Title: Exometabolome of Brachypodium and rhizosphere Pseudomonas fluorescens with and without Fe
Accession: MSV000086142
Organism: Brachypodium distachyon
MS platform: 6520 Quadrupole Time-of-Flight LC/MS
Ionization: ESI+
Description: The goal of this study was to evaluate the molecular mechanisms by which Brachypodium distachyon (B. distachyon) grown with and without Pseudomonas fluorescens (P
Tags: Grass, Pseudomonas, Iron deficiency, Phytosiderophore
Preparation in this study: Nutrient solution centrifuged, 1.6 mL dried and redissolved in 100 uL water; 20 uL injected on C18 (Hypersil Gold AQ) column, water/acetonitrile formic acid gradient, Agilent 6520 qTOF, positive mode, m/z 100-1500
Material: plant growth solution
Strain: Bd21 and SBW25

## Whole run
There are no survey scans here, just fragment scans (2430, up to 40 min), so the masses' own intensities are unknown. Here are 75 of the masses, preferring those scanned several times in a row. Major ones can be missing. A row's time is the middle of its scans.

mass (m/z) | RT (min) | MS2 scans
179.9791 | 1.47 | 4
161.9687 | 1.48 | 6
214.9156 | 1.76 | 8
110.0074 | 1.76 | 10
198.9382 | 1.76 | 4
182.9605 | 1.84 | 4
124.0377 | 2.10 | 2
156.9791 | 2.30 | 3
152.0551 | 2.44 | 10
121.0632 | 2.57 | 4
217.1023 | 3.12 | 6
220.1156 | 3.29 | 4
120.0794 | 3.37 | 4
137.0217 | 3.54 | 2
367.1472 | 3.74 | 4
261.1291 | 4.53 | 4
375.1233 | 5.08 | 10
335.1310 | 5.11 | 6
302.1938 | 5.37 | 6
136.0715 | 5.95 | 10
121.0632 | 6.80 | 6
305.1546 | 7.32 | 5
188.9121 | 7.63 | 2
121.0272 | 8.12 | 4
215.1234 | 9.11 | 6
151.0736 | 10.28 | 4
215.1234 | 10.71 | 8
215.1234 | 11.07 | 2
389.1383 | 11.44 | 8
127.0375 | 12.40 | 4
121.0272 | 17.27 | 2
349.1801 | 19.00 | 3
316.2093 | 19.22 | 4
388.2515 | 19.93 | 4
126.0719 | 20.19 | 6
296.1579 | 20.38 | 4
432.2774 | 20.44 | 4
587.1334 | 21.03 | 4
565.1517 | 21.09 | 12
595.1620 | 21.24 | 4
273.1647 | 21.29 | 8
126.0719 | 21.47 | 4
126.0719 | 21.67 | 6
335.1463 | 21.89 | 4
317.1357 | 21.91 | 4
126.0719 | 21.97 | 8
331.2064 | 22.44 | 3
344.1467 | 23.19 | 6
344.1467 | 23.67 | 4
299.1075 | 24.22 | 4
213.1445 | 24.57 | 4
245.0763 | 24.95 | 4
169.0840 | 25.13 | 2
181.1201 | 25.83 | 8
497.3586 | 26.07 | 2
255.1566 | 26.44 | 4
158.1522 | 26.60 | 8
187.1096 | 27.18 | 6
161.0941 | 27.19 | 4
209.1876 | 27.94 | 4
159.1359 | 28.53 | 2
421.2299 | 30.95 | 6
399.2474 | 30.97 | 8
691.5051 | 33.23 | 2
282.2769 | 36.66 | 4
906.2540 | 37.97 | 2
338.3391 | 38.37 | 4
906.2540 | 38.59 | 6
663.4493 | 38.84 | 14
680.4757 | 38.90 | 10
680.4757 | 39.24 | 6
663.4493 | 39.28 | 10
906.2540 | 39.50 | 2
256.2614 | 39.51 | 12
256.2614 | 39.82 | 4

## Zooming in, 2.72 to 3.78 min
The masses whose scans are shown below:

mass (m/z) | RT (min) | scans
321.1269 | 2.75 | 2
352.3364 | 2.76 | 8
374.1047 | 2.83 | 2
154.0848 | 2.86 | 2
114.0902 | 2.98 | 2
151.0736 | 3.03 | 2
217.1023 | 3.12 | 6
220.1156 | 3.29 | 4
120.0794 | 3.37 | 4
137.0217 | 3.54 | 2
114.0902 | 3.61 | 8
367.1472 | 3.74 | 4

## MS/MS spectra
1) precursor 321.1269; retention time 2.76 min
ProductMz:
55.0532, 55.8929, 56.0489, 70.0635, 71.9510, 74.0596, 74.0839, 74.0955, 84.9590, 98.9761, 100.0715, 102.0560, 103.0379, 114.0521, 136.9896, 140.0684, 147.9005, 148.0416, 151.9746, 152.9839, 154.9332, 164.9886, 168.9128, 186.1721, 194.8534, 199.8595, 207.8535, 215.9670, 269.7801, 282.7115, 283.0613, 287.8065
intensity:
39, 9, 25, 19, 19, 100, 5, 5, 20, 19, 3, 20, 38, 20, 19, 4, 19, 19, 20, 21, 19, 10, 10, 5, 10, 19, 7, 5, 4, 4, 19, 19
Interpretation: Best ion formula, uncertain: C12H21N2O8+.

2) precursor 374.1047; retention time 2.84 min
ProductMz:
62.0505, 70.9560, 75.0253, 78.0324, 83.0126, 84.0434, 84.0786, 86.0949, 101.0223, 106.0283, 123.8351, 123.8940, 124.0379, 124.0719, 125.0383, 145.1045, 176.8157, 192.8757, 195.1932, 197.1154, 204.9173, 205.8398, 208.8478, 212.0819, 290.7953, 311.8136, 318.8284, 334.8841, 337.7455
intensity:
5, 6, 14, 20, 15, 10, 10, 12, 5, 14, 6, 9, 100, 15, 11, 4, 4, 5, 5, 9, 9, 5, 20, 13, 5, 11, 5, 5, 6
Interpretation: Best ion formula, uncertain: C15H20NO10+. This scan alone may not settle the call. Confidence 0.77.
Peak assignments:
  212.0819 C14H12O2+•
  197.1154 C11H17O3+
  124.0379 C6H6NO2+
  106.0283 C6H4NO+
  101.0223 C4H5O3+
  86.0949 C5H12N+
  84.0434 C4H6NO+
  83.0126 C4H3O2+
  78.0324 C5H4N+

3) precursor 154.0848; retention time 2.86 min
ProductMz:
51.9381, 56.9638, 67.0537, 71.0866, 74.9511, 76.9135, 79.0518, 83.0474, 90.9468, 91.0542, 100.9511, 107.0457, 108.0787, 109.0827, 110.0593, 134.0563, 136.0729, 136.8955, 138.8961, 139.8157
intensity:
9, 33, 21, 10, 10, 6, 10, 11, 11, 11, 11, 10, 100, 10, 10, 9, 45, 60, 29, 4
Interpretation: Composition C8H12NO2+; not identified further. This scan alone may not settle the call.

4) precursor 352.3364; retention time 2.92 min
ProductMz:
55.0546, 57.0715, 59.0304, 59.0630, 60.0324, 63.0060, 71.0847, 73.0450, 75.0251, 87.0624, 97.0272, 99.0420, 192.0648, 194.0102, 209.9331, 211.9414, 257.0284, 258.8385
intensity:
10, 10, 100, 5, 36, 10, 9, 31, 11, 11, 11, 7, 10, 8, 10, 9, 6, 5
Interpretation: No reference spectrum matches. No formula scored well. By mass alone: 71.0847 C5H11+, 55.0546 C4H7+.

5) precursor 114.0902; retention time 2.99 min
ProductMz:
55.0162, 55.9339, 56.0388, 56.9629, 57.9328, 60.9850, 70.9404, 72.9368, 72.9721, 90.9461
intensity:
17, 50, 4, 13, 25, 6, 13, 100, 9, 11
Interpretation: Reads as inorganic or metal-containing ion. Confidence 0.80.

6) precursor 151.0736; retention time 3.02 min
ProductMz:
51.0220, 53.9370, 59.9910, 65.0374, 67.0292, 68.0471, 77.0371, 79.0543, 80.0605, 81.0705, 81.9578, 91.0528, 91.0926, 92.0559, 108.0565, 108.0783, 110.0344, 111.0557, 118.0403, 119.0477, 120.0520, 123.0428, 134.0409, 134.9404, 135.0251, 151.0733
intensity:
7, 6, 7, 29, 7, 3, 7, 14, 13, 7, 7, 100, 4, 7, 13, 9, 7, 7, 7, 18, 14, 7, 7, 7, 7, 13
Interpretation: Ion C9H11O2+, likely [M+H]+ of C9H10O2; structure open. Confidence 0.90.
Peak assignments:
  151.0733 precursor
  123.0428 C7H7O2+ (C2H4 lost)
  119.0477 C8H7O+ (CH4O lost)
  108.0565 C7H8O+•
  91.0528 C7H7+ (C2H4O2 lost)
  79.0543 C6H7+ (C3H4O2 lost)
  77.0371 C6H5+ (C3H6O2 lost)
  65.0374 C5H5+ (C4H6O2 lost)
  51.0220 C4H3+

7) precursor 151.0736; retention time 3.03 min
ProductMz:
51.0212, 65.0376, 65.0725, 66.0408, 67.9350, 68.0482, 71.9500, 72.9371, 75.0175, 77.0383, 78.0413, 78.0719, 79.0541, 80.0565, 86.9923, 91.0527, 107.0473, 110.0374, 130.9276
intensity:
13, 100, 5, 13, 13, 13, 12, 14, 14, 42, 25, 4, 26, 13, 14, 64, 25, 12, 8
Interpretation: Composition C9H11O2+; not identified further. Confidence 0.94.
Peak assignments:
  107.0473 C7H7O+ (C2H4O lost)
  91.0527 C7H7+ (C2H4O2 lost)
  79.0541 C6H7+ (C3H4O2 lost)
  77.0383 C6H5+ (C3H6O2 lost)
  65.0376 C5H5+ (C4H6O2 lost)

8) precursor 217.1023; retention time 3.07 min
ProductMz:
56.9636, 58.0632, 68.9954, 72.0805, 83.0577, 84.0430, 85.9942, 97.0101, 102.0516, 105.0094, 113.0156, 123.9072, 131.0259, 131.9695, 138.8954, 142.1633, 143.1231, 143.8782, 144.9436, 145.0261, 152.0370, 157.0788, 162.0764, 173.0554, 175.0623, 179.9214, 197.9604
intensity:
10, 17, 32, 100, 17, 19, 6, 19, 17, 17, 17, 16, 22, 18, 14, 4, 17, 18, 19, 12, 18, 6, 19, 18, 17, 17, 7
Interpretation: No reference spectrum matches. No formula scored well.

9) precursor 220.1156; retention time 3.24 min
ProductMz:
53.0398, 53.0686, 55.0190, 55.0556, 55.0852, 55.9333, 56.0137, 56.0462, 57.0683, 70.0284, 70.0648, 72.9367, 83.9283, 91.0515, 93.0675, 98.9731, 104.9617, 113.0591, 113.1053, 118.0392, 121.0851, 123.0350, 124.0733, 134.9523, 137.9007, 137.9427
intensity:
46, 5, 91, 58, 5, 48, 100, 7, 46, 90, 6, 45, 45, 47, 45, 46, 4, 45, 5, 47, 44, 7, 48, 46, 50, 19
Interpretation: Best ion formula, uncertain: C9H18NO5+. This scan alone may not settle the call.

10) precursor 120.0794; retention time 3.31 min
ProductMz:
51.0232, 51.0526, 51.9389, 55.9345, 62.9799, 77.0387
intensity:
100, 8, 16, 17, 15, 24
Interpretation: Composition C8H10N+; not identified further. Confidence 0.98.
Peak assignments:
  77.0387 C6H5+ (C2H5N lost)
  51.0232 C4H3+ (C4H7N lost)

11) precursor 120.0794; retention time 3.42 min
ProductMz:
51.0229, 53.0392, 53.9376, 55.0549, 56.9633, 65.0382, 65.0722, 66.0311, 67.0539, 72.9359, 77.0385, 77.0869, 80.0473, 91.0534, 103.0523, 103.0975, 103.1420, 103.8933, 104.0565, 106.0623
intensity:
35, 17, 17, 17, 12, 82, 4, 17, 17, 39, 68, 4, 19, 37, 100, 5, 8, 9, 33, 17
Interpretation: Composition C8H10N+; not identified further. Confidence 0.94.
Peak assignments:
  103.0523 C8H7+ (NH3 lost)
  91.0534 C7H7+ (CH3N lost)
  77.0385 C6H5+ (C2H5N lost)
  67.0539 C5H7+ (C3H3N lost)
  65.0382 C5H5+ (C3H5N lost)
  51.0229 C4H3+ (C4H7N lost)

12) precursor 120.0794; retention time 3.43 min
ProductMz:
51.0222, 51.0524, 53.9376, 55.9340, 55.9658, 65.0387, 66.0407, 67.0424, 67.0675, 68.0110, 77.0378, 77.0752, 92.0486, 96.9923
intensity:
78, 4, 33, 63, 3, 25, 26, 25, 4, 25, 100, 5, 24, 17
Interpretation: Composition C8H10N+; not identified further. Confidence 0.90.
Peak assignments:
  92.0486 C6H6N+ (C2H4 lost)
  77.0378 C6H5+ (C2H5N lost)
  65.0387 C5H5+ (C3H5N lost)
  51.0222 C4H3+ (C4H7N lost)

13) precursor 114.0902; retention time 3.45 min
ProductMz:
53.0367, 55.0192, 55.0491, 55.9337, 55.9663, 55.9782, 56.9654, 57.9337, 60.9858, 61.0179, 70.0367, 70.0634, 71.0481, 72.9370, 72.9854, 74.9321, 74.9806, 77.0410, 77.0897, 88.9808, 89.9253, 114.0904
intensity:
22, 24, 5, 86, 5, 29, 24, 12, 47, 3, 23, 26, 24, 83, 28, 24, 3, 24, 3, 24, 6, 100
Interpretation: Best ion formula, uncertain: C6H12NO+. Some main peaks are unassigned, so the spectrum may be mixed.

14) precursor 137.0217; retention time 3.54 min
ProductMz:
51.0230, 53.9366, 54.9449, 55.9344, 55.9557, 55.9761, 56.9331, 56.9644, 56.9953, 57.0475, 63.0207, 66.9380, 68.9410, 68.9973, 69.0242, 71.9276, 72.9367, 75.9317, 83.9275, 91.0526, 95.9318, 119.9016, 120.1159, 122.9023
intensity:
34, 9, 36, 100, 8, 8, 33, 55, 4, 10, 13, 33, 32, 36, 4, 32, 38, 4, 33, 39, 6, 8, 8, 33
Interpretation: Composition C7H5O3+; not identified further. This scan alone may not settle the call. Some main peaks are unassigned, so the spectrum may be mixed.

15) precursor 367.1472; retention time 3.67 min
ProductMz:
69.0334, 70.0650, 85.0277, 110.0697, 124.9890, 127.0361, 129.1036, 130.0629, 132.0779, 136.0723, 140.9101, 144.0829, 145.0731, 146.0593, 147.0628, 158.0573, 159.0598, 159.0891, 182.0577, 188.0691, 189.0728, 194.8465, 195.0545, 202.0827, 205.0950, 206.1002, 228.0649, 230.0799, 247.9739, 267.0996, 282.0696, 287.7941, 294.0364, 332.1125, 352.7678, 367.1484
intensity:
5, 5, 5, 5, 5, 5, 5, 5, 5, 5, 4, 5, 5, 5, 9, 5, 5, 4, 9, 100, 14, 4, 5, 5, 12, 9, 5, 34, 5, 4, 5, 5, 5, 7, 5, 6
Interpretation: Ion C17H23N2O7+, likely [M+H]+ of C17H22N2O7; structure open. This scan alone may not settle the call. Confidence 0.92.
Peak assignments:
  367.1484 precursor
  230.0799 C13H12NO3+
  206.1002 C8H16NO5+
  205.0950 C11H13N2O2+
  195.0545 C12H7N2O+
  188.0691 C11H10NO2+
  182.0577 C12H8NO+
  146.0593 C9H8NO+
  85.0277 C4H5O2+
  70.0650 C4H8N+
  69.0334 C4H5O+
Possible structures for C17H22N2O7 [M+H]+ (probability):
  O=C(O)C(Cc1c[nH]c2ccccc12)NC1OC(CO)C(O)C(O)C1O 0.04
  1-beta-D-Glucopyranosyl-L-tryptophan, NC(Cc1cn(C2OC(CO)C(O)C(O)C2O)c2ccccc12)C(=O)O 0.03
  N-(1-Deoxy-1-fructosyl)tryptophan, O=C(O)C(Cc1c[nH]c2ccccc12)NCC1(O)OC(CO)C(O)C1O 0.03
  NC(Cc1c[nH]c2ccccc12)C(=O)OCC1OC(O)C(O)C(O)C1O 0.03
  none of these 0.87

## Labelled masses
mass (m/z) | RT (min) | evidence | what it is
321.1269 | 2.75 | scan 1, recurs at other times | tentatively C12H21N2O8+ (perhaps background, or a peak's tail)
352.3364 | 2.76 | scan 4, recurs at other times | unknown (perhaps background, or a peak's tail)
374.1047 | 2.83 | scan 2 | tentatively C15H20NO10+
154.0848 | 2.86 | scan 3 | probably C8H12NO2+
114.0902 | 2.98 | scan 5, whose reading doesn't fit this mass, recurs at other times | unknown (perhaps background, or a peak's tail)
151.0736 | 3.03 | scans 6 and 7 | probably C9H10O2 [M+H]+
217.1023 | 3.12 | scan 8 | unknown
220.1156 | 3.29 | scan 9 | tentatively C9H18NO5+
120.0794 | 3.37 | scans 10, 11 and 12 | C8H10N+
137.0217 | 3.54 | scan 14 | probably C7H5O3+ (the spectrum may be mixed)
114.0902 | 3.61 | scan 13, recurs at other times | tentatively C6H12NO+ (the spectrum may be mixed) (perhaps background, or a peak's tail)
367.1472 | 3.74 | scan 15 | probably C17H22N2O7 [M+H]+